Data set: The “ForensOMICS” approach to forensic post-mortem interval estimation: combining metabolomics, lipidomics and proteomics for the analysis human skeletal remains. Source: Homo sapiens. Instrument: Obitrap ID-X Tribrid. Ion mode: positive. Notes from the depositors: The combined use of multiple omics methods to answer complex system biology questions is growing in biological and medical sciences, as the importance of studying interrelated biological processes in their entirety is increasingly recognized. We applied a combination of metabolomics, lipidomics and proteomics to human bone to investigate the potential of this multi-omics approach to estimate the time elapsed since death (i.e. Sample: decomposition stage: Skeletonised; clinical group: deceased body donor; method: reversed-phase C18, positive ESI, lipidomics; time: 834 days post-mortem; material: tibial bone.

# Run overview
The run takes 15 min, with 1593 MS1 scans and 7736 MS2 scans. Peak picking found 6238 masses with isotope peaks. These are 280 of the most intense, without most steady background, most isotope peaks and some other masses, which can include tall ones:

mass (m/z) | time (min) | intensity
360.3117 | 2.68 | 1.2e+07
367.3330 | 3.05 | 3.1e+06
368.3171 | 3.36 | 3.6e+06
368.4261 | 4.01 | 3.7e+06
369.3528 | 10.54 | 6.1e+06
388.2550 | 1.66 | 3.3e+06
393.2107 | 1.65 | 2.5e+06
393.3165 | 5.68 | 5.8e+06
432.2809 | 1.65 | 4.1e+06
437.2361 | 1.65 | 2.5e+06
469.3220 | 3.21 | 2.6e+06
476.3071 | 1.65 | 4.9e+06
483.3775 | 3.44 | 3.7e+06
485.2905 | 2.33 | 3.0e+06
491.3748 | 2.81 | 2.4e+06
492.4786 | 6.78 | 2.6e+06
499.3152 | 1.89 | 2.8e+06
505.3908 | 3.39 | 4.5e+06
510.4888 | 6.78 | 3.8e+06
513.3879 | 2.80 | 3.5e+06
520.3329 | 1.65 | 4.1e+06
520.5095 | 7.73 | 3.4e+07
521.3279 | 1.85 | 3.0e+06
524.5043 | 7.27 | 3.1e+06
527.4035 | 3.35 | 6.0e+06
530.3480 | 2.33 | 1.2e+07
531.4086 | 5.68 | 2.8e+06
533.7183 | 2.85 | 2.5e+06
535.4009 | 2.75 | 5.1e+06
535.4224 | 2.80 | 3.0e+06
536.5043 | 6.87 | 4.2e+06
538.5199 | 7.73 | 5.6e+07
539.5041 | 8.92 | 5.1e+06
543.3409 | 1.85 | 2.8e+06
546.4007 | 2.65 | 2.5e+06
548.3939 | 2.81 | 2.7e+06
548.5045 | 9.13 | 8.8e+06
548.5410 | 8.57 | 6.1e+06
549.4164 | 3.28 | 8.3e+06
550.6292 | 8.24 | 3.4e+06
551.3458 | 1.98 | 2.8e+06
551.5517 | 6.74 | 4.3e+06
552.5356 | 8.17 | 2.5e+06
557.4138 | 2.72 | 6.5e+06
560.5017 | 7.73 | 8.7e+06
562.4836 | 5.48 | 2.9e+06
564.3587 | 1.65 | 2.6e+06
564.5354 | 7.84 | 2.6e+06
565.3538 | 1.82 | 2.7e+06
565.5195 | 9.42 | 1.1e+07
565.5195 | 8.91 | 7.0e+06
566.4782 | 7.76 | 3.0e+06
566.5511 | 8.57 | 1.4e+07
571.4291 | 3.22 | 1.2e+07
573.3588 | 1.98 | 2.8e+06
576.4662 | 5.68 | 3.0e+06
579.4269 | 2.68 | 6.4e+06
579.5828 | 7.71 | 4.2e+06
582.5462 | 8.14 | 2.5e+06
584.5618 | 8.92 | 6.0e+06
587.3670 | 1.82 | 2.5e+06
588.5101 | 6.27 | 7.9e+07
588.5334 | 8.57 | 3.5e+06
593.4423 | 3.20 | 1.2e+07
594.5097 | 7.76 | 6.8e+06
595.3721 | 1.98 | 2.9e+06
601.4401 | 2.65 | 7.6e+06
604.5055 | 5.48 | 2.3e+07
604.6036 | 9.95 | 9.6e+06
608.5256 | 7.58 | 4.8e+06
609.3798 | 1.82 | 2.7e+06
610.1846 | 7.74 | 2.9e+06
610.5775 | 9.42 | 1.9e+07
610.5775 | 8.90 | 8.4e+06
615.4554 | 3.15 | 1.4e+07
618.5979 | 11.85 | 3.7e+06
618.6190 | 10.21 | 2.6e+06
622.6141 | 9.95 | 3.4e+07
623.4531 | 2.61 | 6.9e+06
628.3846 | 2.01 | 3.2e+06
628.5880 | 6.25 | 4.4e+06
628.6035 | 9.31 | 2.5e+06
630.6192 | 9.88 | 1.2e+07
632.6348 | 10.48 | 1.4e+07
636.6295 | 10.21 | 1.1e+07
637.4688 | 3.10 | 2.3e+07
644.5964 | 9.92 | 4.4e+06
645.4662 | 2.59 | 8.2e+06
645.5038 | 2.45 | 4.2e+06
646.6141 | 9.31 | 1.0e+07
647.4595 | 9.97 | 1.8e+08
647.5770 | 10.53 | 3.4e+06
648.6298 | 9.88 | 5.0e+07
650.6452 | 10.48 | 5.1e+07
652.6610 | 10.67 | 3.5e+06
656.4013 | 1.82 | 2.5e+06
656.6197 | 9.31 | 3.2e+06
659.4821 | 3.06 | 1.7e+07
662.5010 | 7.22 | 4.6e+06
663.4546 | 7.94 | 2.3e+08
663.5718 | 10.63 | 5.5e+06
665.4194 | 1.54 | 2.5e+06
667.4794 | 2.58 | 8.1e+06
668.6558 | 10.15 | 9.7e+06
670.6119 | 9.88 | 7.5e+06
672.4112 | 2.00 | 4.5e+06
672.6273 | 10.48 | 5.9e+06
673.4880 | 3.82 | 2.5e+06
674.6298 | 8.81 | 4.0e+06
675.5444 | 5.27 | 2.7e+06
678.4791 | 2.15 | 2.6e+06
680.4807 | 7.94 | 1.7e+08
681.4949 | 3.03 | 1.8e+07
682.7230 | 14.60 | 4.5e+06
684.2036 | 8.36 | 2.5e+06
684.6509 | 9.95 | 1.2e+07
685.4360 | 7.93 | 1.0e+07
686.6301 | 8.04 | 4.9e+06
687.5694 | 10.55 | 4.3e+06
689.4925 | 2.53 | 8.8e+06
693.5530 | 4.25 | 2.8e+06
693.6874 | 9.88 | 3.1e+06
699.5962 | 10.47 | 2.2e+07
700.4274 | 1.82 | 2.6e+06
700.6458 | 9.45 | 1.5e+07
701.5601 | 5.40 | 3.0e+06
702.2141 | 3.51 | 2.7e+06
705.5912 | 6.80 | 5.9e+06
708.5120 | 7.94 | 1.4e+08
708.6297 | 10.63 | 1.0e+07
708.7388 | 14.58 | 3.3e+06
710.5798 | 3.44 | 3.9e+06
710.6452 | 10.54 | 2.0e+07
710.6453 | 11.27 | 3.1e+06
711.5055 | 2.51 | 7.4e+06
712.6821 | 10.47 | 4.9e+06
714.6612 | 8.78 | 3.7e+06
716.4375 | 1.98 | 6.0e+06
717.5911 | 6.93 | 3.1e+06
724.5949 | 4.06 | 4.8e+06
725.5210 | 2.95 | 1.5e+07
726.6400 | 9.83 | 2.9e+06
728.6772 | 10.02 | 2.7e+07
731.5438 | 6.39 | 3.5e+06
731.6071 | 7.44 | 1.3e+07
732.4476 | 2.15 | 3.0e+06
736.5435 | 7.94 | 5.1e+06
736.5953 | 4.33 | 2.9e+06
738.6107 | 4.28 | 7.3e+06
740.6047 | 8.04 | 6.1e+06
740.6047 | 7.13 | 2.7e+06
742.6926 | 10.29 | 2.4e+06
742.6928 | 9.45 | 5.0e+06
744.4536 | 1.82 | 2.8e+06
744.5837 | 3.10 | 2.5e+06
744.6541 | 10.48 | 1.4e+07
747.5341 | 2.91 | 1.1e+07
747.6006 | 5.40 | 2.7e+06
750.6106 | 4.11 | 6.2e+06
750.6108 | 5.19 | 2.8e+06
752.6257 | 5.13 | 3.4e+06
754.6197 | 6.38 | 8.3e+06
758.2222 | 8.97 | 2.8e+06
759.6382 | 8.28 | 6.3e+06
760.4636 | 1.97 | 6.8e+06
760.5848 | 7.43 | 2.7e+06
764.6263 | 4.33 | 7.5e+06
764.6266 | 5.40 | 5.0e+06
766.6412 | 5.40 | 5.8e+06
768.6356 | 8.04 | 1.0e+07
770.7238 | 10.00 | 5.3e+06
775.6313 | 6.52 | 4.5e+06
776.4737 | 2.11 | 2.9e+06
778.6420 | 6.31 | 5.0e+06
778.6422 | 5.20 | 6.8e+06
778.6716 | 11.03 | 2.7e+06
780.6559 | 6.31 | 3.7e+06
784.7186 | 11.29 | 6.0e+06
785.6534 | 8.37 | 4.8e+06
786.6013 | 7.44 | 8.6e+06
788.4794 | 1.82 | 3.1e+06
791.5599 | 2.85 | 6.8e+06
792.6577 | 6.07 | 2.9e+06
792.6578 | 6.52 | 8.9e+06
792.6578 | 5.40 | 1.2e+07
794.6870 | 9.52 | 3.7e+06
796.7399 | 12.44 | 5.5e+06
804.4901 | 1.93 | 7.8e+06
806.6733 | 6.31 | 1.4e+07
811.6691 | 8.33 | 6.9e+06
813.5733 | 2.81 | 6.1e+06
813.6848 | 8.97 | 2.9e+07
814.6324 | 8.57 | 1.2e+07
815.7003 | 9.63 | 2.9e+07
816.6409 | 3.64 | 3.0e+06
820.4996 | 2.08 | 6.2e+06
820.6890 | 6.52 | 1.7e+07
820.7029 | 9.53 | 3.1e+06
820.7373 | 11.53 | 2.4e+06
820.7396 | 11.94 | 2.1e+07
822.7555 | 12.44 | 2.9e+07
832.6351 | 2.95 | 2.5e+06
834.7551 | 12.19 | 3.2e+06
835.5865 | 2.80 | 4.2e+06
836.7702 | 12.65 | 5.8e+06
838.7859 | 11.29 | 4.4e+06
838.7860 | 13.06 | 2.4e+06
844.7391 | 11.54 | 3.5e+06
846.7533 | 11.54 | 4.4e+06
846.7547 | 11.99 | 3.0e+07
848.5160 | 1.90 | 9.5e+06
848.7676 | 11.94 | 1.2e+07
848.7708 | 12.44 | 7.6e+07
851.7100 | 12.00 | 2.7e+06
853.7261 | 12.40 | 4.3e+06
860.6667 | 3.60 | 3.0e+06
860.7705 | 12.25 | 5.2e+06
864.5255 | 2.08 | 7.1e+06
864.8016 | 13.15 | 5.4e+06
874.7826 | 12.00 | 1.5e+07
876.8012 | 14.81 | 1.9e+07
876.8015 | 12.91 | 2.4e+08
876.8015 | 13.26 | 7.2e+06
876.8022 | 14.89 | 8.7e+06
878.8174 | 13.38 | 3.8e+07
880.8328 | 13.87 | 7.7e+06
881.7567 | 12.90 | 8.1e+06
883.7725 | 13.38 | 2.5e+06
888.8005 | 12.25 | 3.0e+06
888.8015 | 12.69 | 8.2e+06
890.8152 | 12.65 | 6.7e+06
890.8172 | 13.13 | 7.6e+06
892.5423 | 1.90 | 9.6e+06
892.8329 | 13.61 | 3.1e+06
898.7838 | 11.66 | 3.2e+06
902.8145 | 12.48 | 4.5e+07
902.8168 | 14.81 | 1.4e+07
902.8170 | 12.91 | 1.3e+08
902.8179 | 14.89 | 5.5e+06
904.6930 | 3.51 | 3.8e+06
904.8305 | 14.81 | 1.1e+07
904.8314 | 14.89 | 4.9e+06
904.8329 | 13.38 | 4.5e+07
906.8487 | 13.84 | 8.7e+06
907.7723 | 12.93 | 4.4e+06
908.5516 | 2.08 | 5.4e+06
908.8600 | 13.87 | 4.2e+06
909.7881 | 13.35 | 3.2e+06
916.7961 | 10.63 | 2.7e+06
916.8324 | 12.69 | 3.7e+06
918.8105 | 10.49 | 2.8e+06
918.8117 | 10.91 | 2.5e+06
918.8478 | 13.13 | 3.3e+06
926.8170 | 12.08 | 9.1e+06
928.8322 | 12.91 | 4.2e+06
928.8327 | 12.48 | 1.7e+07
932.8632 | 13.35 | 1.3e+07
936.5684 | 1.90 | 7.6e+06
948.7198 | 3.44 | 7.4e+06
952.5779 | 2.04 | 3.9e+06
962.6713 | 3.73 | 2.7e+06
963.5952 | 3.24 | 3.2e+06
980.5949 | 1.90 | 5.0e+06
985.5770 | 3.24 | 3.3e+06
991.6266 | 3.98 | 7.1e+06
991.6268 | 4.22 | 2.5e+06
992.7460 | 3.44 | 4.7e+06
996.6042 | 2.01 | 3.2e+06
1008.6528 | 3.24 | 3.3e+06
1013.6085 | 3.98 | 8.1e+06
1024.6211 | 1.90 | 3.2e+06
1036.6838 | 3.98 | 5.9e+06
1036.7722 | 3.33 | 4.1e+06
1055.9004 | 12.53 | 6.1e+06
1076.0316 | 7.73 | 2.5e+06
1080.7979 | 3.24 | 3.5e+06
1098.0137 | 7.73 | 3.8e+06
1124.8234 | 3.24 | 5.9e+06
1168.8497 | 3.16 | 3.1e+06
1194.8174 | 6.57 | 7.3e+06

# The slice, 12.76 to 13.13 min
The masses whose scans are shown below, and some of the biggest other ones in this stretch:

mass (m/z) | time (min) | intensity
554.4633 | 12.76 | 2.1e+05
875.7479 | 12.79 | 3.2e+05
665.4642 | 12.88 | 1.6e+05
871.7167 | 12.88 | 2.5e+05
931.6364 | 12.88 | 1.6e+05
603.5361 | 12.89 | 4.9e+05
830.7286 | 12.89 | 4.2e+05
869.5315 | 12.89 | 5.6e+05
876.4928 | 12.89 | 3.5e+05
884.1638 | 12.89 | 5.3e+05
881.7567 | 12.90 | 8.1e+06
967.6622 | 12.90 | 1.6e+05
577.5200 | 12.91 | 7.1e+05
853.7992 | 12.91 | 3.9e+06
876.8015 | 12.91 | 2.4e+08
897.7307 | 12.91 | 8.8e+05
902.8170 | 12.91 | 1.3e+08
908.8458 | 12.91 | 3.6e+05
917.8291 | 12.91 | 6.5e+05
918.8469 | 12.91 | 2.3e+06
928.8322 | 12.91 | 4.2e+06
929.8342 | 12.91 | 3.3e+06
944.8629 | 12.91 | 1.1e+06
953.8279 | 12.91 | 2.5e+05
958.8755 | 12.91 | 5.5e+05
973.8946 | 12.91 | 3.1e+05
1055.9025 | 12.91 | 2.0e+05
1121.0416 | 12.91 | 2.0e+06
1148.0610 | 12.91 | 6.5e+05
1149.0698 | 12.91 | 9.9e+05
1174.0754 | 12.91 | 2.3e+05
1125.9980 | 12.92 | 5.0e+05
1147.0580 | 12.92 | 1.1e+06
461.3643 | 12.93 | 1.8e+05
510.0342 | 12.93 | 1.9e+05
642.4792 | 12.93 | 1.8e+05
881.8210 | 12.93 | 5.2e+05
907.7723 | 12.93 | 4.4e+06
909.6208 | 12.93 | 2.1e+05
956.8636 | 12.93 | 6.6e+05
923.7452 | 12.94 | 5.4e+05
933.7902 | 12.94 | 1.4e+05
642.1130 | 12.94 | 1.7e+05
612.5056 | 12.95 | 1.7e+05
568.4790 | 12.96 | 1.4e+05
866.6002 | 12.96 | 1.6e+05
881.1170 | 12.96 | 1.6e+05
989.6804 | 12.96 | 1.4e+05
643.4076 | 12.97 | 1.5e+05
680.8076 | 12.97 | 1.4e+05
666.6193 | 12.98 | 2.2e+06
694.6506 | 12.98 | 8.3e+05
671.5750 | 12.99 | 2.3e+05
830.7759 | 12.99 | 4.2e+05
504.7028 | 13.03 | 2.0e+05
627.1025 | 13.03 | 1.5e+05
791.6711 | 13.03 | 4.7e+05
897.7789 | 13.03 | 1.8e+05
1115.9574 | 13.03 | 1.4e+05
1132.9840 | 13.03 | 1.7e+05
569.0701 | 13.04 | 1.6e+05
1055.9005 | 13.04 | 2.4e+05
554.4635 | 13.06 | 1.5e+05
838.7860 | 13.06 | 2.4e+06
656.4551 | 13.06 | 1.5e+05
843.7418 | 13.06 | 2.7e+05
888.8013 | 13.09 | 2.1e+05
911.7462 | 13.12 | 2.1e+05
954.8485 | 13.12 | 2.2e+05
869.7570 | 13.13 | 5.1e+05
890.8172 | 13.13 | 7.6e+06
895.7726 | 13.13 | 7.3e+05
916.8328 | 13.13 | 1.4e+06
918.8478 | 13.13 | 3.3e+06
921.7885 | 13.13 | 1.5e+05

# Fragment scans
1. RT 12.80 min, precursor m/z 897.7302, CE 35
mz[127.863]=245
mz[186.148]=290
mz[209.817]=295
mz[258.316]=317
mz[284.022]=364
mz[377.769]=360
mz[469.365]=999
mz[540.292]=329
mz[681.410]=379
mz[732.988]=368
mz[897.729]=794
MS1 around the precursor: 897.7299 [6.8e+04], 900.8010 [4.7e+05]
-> Ion formula probably C55H102KO6+. This ion alone may not settle the call. Much of the strong signal is not assigned to this ion.

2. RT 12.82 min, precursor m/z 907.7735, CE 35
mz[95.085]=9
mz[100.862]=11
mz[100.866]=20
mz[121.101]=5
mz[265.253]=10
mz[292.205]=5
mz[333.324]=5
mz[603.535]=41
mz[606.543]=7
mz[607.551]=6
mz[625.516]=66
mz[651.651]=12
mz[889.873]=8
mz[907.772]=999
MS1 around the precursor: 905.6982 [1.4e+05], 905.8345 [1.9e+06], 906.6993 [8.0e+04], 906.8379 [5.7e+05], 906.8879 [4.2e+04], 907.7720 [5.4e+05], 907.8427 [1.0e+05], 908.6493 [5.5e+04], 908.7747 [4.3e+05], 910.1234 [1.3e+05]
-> Ion formula probably C59H103O6+. A better scan would help confirm this.

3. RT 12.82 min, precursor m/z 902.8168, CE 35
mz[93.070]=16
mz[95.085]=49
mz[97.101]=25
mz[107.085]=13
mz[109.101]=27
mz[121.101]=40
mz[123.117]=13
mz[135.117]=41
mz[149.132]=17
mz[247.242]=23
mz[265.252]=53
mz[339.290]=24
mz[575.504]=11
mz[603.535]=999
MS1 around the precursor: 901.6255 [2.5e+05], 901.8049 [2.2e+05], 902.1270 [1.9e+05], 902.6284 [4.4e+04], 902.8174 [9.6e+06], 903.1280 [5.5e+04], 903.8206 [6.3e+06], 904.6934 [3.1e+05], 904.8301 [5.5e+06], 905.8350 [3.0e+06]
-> Lipid: TG 54:3 (C57H104O6, [M+NH4]+).
Peaks: 603.535 = C39H71O4+; 265.252 = C18H33O+; 135.117 = C10H15+; 95.085 = C7H11+

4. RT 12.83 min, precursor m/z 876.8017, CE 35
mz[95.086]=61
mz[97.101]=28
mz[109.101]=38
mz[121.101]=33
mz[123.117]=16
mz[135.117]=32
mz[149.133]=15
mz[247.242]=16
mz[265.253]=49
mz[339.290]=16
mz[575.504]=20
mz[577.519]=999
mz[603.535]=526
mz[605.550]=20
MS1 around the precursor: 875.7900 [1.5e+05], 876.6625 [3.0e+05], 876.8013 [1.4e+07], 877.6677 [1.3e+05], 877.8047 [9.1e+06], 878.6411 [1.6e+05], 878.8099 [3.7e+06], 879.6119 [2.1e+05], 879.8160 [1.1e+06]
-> Comes out with scan 1, and the two masses fit one molecule, C55H102O6, as [M+K]+ there and [M+NH4]+ here. Level 3: TG 52:2 | C55H102O6 | [M+NH4]+.
Peaks: 603.535 = C39H71O4+; 577.519 = C37H69O4+; 265.253 = C18H33O+; 95.086 = C7H11+

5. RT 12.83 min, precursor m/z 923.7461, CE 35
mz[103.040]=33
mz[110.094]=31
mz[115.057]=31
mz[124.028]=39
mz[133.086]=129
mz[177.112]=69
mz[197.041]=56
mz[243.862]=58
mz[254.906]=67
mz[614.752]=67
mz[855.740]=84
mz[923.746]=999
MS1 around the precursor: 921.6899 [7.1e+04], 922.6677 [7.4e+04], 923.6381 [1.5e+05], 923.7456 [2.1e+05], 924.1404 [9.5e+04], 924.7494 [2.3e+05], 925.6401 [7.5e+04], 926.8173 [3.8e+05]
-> Comes out with scan 3, and together they fit one molecule, C57H104O6, as [M+NH4]+ there and [M+K]+ here. So this ion is probably C57H104KO6+.

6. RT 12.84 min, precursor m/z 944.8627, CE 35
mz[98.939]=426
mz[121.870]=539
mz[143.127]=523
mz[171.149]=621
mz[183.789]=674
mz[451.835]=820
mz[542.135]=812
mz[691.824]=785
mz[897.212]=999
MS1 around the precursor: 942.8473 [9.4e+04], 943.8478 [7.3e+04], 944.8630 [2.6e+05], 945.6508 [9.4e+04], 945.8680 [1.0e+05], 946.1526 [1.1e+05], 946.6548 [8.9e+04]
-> Ion formula probably C60H114NO6+. A better scan would help confirm this. Much of the strong signal is not assigned to this ion.

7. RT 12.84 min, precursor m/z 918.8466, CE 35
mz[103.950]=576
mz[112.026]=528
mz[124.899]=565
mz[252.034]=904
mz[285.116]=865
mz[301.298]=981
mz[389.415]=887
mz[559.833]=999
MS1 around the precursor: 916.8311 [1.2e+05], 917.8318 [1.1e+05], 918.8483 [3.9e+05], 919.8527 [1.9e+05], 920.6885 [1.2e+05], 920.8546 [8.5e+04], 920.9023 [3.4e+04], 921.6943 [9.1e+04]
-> Ion formula probably C58H112NO6+. A better scan would help confirm this. Much of the strong signal is not assigned to this ion.

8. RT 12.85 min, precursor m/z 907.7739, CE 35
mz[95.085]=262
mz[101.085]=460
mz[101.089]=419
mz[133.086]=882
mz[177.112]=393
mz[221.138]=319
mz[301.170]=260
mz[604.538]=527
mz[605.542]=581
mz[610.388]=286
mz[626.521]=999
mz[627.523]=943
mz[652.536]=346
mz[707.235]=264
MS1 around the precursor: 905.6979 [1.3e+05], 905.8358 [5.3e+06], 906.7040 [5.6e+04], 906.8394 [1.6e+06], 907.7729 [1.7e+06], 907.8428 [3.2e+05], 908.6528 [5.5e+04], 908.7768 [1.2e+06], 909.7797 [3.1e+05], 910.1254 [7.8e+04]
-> Elutes with scan 3, and the two masses fit one molecule, C57H104O6, as [M+NH4]+ there and [M+Na]+ here. The ion is then C57H104NaO6+.

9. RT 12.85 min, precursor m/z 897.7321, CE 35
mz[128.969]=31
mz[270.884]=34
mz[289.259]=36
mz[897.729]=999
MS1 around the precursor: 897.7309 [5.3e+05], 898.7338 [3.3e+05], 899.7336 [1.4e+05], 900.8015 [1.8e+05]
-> Appears at about the same time as scan 4, and the two masses fit one molecule, C55H102O6, as [M+NH4]+ there and [M+K]+ here. So this ion is probably C55H102KO6+.

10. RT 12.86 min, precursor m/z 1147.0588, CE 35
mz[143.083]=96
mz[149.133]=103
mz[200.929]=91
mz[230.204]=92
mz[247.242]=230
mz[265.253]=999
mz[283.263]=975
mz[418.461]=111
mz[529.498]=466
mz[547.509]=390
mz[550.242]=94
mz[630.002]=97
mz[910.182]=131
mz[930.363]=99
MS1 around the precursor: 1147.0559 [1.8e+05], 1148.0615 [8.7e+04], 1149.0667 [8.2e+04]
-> Low-mass fragments fit 149.133 C11H17+.

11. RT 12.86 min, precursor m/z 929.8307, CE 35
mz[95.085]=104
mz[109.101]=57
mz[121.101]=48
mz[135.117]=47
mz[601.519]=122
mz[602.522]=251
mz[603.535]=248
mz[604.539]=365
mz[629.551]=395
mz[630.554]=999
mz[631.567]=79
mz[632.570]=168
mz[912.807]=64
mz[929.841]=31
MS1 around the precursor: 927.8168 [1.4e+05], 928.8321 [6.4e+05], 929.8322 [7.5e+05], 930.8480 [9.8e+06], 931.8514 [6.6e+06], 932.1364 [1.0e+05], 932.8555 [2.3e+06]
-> Ion formula probably C58H109N2O6+. This ion alone may not settle the call.
Peaks: 631.567 = C41H75O4+; 629.551 = C41H73O4+; 603.535 = C39H71O4+; 601.519 = C39H69O4+; 135.117 = C10H15+; 121.101 = C9H13+; 109.101 = C8H13+; 95.085 = C7H11+

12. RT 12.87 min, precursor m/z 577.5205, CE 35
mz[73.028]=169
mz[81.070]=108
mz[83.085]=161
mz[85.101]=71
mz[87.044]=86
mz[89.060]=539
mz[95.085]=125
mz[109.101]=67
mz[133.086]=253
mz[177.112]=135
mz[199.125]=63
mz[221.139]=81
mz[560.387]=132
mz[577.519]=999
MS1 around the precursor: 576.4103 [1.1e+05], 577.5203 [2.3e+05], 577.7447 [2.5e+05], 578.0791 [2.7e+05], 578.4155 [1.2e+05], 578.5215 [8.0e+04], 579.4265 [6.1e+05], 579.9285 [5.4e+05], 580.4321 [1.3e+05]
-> Appears at about the same time as scan 4, which has this ion among its fragments, so it may be a piece broken off in the ion source. From this scan alone: C37H69O4+; most likely C37H70O5 as [M+H-H2O]+. No structure assigned. Class: Glycerolipids. The spectrum may be mixed.
Peaks: 577.519 = C37H69O4+ precursor; 109.101 = C8H13+; 95.085 = C7H11+; 87.044 = C4H7O2+; 85.101 = C6H13+; 83.085 = C6H11+; 81.070 = C6H9+; 73.028 = C3H5O2+

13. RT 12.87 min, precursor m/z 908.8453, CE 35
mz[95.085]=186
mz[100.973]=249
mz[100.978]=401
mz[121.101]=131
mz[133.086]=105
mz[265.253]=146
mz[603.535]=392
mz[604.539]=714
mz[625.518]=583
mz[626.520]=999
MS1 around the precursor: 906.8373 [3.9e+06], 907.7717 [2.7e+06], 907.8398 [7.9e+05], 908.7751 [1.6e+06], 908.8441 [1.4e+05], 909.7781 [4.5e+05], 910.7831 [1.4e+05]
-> Low-mass fragments fit 121.101 C9H13+, 95.085 C7H11+. The spectrum may be mixed.

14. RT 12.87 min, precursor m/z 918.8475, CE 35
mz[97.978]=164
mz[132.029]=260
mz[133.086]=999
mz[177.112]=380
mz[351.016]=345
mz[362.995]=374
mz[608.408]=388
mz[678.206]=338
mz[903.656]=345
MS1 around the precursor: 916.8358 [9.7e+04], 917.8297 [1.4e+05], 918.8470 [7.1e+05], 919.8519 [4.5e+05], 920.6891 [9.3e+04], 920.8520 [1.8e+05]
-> Ion formula probably C58H112NO6+.

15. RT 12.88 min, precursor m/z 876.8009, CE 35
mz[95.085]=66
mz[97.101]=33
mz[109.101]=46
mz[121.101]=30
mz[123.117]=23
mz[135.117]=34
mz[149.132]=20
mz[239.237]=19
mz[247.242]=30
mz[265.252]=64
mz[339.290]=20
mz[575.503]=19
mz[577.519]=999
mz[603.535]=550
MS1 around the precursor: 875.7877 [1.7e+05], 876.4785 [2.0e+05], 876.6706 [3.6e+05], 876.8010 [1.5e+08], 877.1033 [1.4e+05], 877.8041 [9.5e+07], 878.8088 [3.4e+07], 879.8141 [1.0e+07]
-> Elutes with scan 1, and the two masses fit one molecule, C55H102O6, as [M+K]+ there and [M+NH4]+ here. Level 3: TG 52:2 | C55H102O6 | [M+NH4]+.
Peaks: 603.535 = C39H71O4+; 577.519 = C37H69O4+; 265.252 = C18H33O+; 109.101 = C8H13+; 95.085 = C7H11+

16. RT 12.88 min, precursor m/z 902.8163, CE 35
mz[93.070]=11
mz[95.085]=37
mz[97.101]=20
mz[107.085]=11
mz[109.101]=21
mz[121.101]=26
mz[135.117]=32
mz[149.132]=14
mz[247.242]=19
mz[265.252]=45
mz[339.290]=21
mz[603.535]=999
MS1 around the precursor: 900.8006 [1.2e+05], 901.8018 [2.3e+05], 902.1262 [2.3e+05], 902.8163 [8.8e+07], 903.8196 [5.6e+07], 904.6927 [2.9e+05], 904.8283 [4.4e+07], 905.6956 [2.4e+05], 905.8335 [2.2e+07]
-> [M+NH4]+ of TG 54:3, C57H104O6 (rule-based lipid annotation). Sum composition; the individual chains are not resolved.
Peaks: 603.535 = C39H71O4+; 265.252 = C18H33O+

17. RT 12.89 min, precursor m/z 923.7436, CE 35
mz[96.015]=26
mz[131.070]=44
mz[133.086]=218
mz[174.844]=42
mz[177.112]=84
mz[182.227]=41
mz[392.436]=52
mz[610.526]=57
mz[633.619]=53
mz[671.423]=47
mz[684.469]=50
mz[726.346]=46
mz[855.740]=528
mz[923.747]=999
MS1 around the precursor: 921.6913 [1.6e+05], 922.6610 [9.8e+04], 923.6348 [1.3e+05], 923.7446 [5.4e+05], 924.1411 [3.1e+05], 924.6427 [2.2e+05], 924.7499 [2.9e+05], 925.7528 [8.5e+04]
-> Appears at about the same time as scan 3, and together they fit one molecule, C57H104O6, as [M+NH4]+ there and [M+K]+ here. So this ion is probably C57H104KO6+.
Peaks: 923.747 = C57H104KO6+ precursor; 855.740 = C55H99O6+ loss of C2H5K; 633.619 = C42H81O3+; 131.070 = C6H11O3+

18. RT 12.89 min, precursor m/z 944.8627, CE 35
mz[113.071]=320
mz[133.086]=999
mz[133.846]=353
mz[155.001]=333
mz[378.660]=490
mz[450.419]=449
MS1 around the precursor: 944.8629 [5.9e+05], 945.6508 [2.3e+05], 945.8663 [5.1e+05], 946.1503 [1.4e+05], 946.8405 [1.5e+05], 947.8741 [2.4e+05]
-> Ion formula C60H114NO6+; adduct and structure open. A better scan would help confirm this. Much of the strong signal is not assigned to this ion.

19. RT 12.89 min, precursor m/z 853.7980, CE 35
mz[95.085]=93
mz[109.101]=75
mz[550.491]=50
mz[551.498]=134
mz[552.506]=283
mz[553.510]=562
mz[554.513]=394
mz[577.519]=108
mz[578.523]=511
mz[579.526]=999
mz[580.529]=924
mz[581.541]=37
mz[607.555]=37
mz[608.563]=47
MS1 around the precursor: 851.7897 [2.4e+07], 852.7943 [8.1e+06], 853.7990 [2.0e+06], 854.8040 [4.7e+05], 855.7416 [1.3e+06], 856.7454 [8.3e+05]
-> Ion formula C52H105N2O6+; adduct and structure open. This ion alone may not settle the call.

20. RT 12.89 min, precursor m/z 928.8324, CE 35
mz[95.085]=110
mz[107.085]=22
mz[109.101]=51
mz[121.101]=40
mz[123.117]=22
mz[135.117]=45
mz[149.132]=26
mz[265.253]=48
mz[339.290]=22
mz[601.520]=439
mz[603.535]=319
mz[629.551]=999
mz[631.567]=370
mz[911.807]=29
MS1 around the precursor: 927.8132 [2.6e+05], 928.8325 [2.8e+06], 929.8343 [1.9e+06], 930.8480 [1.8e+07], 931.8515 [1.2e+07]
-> Lipid: TG 56:4 (C59H106O6, [M+NH4]+).
Peaks: 631.567 = C41H75O4+; 629.551 = C41H73O4+; 603.535 = C39H71O4+; 601.520 = C39H69O4+; 265.253 = C18H33O+; 135.117 = C10H15+; 109.101 = C8H13+; 95.085 = C7H11+

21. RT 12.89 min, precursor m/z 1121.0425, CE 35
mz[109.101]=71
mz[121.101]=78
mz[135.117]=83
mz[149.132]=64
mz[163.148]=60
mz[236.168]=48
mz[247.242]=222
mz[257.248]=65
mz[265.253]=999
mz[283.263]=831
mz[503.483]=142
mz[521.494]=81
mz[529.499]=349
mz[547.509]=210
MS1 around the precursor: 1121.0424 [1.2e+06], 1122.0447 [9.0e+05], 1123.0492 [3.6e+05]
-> Low-mass fragments fit 163.148 C12H19+, 149.132 C11H17+, 135.117 C10H15+, 121.101 C9H13+, 109.101 C8H13+.

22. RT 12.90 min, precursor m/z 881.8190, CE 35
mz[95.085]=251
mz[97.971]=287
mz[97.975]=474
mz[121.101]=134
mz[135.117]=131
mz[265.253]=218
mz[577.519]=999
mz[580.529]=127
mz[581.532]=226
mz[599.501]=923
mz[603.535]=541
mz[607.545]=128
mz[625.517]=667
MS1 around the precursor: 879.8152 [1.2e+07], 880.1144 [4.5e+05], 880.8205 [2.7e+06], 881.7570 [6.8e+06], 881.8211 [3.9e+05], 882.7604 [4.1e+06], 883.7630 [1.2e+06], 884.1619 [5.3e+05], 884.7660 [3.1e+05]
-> Low-mass fragments fit 135.117 C10H15+, 121.101 C9H13+, 95.085 C7H11+. The spectrum may be mixed.

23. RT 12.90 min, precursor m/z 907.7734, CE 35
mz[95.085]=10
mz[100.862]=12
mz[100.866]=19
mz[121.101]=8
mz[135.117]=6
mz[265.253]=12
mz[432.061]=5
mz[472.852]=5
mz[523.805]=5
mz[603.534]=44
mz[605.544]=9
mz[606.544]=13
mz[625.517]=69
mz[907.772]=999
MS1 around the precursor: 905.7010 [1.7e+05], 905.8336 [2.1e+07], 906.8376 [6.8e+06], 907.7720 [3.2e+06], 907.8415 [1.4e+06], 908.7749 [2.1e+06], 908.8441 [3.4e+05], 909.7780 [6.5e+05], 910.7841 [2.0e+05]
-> Comes out with scan 3, and the two masses fit one molecule, C57H104O6, as [M+NH4]+ there and [M+Na]+ here. The ion is then C57H104NaO6+.
Peaks: 907.772 = C57H104NaO6+ precursor; 265.253 = C18H33O+; 135.117 = C10H15+; 121.101 = C9H13+; 95.085 = C7H11+

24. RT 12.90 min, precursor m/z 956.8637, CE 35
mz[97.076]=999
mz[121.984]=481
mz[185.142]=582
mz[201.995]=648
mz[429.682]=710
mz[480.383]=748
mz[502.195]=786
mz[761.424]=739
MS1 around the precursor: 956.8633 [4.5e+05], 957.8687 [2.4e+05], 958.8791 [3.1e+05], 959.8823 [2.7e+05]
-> Ion formula probably C61H114NO6+. Much of the strong signal is not assigned to this ion.

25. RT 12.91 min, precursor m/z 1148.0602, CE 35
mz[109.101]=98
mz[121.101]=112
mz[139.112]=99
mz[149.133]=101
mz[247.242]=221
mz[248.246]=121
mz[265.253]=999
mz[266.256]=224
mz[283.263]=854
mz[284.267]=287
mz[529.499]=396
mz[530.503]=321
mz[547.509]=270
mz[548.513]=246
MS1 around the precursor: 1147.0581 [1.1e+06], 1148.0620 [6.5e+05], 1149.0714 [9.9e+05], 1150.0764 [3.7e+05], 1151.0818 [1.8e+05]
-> Low-mass fragments fit 149.133 C11H17+, 139.112 C9H15O+, 121.101 C9H13+, 109.101 C8H13+.

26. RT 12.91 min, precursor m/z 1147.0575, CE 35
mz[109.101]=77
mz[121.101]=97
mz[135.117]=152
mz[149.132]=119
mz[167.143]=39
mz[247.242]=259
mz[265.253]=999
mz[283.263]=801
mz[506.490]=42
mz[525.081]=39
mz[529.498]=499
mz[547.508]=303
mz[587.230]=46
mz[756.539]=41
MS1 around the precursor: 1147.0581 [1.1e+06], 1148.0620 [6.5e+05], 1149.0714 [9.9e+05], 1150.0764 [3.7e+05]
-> Low-mass fragments fit 149.132 C11H17+, 135.117 C10H15+, 121.101 C9H13+, 109.101 C8H13+.

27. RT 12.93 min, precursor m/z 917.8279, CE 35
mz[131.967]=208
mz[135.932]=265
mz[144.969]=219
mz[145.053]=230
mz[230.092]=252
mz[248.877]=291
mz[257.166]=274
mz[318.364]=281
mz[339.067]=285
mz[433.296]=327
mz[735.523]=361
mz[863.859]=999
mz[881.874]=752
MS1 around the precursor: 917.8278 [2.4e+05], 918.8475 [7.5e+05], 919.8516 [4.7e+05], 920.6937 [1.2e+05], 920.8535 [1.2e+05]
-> Ion formula C57H109N2O6+; adduct and structure open. This ion alone may not settle the call. Much of the strong signal is not assigned to this ion.

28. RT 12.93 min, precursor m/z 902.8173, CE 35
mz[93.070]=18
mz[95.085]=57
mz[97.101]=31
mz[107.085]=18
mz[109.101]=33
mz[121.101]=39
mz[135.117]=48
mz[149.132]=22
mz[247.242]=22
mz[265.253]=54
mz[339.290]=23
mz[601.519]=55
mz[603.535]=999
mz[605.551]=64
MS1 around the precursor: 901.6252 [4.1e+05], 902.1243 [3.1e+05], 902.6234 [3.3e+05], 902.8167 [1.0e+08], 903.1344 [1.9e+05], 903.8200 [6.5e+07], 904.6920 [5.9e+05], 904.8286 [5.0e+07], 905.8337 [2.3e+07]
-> Level 3: TG 54:3 | C57H104O6 | [M+NH4]+.
Peaks: 605.551 = C39H73O4+; 603.535 = C39H71O4+; 601.519 = C39H69O4+; 265.253 = C18H33O+; 135.117 = C10H15+; 95.085 = C7H11+

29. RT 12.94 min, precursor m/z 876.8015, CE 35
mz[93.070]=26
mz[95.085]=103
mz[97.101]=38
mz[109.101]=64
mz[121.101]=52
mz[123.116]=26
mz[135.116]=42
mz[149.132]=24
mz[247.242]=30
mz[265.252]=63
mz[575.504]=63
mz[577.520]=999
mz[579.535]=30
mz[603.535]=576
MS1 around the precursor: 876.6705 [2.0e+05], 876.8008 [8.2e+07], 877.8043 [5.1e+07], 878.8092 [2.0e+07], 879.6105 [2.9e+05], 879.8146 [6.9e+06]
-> Appears at about the same time as scan 1, and together they fit one molecule, C55H102O6, as [M+K]+ there and [M+NH4]+ here. Level 3: TG 52:2 | C55H102O6 | [M+NH4]+.
Peaks: 603.535 = C39H71O4+; 577.520 = C37H69O4+; 575.504 = C37H67O4+; 265.252 = C18H33O+; 135.116 = C10H15+; 121.101 = C9H13+; 109.101 = C8H13+; 95.085 = C7H11+

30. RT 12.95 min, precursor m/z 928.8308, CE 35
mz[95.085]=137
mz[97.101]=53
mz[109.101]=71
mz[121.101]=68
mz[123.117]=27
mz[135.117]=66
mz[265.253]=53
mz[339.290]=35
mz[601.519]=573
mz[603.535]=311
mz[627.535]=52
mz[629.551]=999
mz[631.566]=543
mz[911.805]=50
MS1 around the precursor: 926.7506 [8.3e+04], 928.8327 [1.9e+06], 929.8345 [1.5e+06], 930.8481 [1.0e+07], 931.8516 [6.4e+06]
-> triacylglycerol; TG 56:4; C59H106O6; [M+NH4]+.
Peaks: 911.805 = C59H107O6+ loss of NH3; 631.566 = C41H75O4+; 629.551 = C41H73O4+; 627.535 = C41H71O4+; 603.535 = C39H71O4+; 601.519 = C39H69O4+; 265.253 = C18H33O+; 135.117 = C10H15+; 121.101 = C9H13+; 109.101 = C8H13+; 97.101 = C7H13+; 95.085 = C7H11+

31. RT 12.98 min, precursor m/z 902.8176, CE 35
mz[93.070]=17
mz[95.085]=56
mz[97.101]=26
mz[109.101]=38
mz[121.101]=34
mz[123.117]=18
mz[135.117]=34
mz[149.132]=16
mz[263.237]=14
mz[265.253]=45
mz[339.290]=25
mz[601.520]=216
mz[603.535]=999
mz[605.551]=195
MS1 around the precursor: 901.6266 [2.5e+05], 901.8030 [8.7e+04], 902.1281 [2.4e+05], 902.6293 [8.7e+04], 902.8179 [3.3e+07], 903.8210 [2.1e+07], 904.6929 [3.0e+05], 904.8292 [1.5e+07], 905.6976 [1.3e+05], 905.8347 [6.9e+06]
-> [M+NH4]+ of TG 54:3, C57H104O6 (rule-based lipid annotation).
Peaks: 605.551 = C39H73O4+; 603.535 = C39H71O4+; 601.520 = C39H69O4+; 265.253 = C18H33O+; 95.085 = C7H11+

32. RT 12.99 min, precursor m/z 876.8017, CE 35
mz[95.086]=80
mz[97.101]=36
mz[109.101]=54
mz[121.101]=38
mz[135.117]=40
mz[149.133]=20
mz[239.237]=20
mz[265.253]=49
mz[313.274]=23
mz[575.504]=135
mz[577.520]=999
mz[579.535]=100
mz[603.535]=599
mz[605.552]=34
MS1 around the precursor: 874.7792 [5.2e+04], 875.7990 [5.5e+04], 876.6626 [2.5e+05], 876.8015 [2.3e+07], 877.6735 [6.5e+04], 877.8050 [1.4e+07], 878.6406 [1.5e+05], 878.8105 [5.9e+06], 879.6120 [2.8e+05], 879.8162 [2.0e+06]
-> Appears at about the same time as scan 1, and the two masses fit one molecule, C55H102O6, as [M+K]+ there and [M+NH4]+ here. Level 3: TG 52:2 | C55H102O6 | [M+NH4]+. Only the total of carbons and double bonds is known.
Peaks: 603.535 = C39H71O4+; 579.535 = C37H71O4+; 577.520 = C37H69O4+; 575.504 = C37H67O4+; 265.253 = C18H33O+; 109.101 = C8H13+; 95.086 = C7H11+

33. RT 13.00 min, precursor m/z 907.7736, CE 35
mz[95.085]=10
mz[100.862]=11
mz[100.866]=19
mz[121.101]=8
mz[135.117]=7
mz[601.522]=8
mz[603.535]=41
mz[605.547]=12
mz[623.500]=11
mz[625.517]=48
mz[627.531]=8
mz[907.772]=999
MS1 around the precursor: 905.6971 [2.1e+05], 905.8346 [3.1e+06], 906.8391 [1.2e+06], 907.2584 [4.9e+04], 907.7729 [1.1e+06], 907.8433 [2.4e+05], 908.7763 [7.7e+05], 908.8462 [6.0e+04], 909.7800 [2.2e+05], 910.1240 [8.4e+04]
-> Comes out with scan 3, and together they fit one molecule, C57H104O6, as [M+NH4]+ there and [M+Na]+ here. So this ion is probably C57H104NaO6+.
Peaks: 907.772 = C57H104NaO6+ precursor; 627.531 = C39H72NaO4+; 623.500 = C39H68NaO4+; 605.547 = C37H74NaO4+; 603.535 = C39H71O4+; 135.117 = C10H15+; 121.101 = C9H13+; 95.085 = C7H11+

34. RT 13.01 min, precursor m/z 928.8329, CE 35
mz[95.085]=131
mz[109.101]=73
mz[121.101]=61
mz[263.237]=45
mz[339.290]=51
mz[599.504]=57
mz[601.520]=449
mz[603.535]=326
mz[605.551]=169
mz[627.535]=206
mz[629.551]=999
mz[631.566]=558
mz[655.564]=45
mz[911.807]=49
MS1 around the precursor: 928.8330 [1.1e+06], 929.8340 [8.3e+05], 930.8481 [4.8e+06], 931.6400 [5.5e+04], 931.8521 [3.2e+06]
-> [M+NH4]+ of TG 56:4, C59H106O6 (rule-based lipid annotation). Only the total of carbons and double bonds is known.
Peaks: 911.807 = C59H107O6+ loss of NH3; 655.564 = C43H75O4+; 631.566 = C41H75O4+; 629.551 = C41H73O4+; 627.535 = C41H71O4+; 605.551 = C39H73O4+; 603.535 = C39H71O4+; 601.520 = C39H69O4+; 599.504 = C39H67O4+; 339.290 = C21H39O3+; 263.237 = C18H31O+; 121.101 = C9H13+; 109.101 = C8H13+; 95.085 = C7H11+

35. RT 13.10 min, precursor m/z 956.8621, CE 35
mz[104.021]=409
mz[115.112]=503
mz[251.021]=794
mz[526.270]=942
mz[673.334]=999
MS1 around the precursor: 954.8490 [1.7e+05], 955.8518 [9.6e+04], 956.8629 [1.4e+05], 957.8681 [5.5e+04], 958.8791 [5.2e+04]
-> Ion formula C61H114NO6+; adduct and structure open. A better scan would help confirm this. Much of the strong signal is not assigned to this ion.

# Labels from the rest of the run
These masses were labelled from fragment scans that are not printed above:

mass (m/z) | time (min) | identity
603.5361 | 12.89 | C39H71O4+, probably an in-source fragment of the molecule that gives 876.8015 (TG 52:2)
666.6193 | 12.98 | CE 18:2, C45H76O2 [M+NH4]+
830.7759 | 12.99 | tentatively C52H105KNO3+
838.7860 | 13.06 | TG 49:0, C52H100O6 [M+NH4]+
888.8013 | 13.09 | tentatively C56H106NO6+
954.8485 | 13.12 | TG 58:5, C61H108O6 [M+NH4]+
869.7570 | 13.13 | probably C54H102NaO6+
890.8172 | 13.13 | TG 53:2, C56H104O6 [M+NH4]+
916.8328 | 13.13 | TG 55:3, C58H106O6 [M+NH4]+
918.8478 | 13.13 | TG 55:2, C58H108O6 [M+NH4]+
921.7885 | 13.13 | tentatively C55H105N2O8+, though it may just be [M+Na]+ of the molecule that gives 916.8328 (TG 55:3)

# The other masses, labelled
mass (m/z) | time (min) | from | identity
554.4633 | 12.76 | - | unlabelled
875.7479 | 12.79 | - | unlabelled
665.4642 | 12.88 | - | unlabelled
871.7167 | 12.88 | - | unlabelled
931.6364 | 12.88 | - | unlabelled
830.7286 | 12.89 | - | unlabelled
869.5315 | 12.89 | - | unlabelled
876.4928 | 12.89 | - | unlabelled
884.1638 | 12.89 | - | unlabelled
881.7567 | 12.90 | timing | probably [M+Na]+ of the molecule that gives 876.8015 (TG 52:2)
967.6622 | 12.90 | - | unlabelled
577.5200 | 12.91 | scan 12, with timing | C37H69O4+, probably an in-source fragment of the molecule that gives 876.8015 (TG 52:2)
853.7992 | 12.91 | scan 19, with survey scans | probably an isotope peak of 850.7859, and not the ion that its scan alone suggests
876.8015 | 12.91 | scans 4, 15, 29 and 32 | TG 52:2, C55H102O6 [M+NH4]+
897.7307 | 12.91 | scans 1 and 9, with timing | probably [M+K]+ of the molecule that gives 876.8015 (TG 52:2)
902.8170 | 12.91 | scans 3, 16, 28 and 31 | TG 54:3, C57H104O6 [M+NH4]+
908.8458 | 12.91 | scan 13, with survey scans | probably an isotope peak of 904.8287
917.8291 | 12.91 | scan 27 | probably C57H109N2O6+ (the spectrum may be mixed)
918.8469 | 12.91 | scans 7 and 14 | tentatively C58H112NO6+ (the spectrum may be mixed)
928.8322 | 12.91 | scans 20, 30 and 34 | TG 56:4, C59H106O6 [M+NH4]+
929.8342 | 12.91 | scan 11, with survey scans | probably an isotope peak of 928.8322, and not the ion that its scan alone suggests
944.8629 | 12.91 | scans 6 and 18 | tentatively C60H114NO6+ (the spectrum may be mixed)
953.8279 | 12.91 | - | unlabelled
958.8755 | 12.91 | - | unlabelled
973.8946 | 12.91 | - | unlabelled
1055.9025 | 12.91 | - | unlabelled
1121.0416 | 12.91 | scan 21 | unlabelled
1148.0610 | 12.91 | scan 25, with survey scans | probably an isotope peak of 1147.0580
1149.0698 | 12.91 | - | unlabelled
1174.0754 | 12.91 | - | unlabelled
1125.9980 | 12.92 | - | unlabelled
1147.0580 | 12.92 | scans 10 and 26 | unlabelled
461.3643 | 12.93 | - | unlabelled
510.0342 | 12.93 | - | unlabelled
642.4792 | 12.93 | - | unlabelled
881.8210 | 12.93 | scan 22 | unlabelled
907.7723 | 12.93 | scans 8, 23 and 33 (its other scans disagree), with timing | probably [M+Na]+ of the molecule that gives 902.8170 (TG 54:3)
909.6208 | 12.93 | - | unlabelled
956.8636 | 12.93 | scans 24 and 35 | tentatively C61H114NO6+ (the spectrum may be mixed)
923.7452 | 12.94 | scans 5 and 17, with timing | probably [M+K]+ of the molecule that gives 902.8170 (TG 54:3)
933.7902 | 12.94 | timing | probably [M+Na]+ of the molecule that gives 928.8322 (TG 56:4)
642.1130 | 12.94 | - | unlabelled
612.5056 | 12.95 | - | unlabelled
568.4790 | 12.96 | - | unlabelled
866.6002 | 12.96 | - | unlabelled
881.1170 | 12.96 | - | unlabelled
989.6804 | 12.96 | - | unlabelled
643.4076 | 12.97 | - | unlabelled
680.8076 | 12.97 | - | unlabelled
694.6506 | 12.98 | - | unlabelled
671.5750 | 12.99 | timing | probably [M+Na]+ of the molecule that gives 666.6193 (CE 18:2)
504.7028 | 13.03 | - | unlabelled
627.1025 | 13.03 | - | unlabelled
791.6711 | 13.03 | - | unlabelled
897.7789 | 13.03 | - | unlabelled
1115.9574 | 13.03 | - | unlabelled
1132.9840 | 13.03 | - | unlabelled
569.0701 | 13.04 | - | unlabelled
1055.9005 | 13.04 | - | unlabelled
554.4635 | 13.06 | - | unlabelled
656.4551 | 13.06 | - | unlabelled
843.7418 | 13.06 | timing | probably [M+Na]+ of the molecule that gives 838.7860 (TG 49:0)
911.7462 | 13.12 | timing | probably [M+K]+ of the molecule that gives 890.8172 (TG 53:2)
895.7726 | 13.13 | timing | probably [M+Na]+ of the molecule that gives 890.8172 (TG 53:2)

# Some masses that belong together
- At 12.91 min, 5 masses probably come from one molecule, TG 52:2 (C55H102O6): 876.8015 [M+NH4]+, 881.7567 [M+Na]+, 897.7307 [M+K]+, 577.5200 fragment and 603.5361 fragment.
- At 12.91 min, 3 masses probably come from one molecule, TG 54:3 (C57H104O6): 902.8170 [M+NH4]+, 907.7723 [M+Na]+ and 923.7452 [M+K]+.
- At 12.91 min, 2 masses probably come from one molecule, TG 56:4 (C59H106O6): 928.8322 [M+NH4]+ and 933.7902 [M+Na]+.
- At 12.98 min, 2 masses probably come from one molecule, CE 18:2 (C45H76O2): 666.6193 [M+NH4]+ and 671.5750 [M+Na]+.
- At 13.06 min, 2 masses probably come from one molecule, TG 49:0 (C52H100O6): 838.7860 [M+NH4]+ and 843.7418 [M+Na]+.
- At 13.13 min, 3 masses probably come from one molecule, TG 53:2 (C56H104O6): 890.8172 [M+NH4]+, 895.7726 [M+Na]+ and 911.7462 [M+K]+.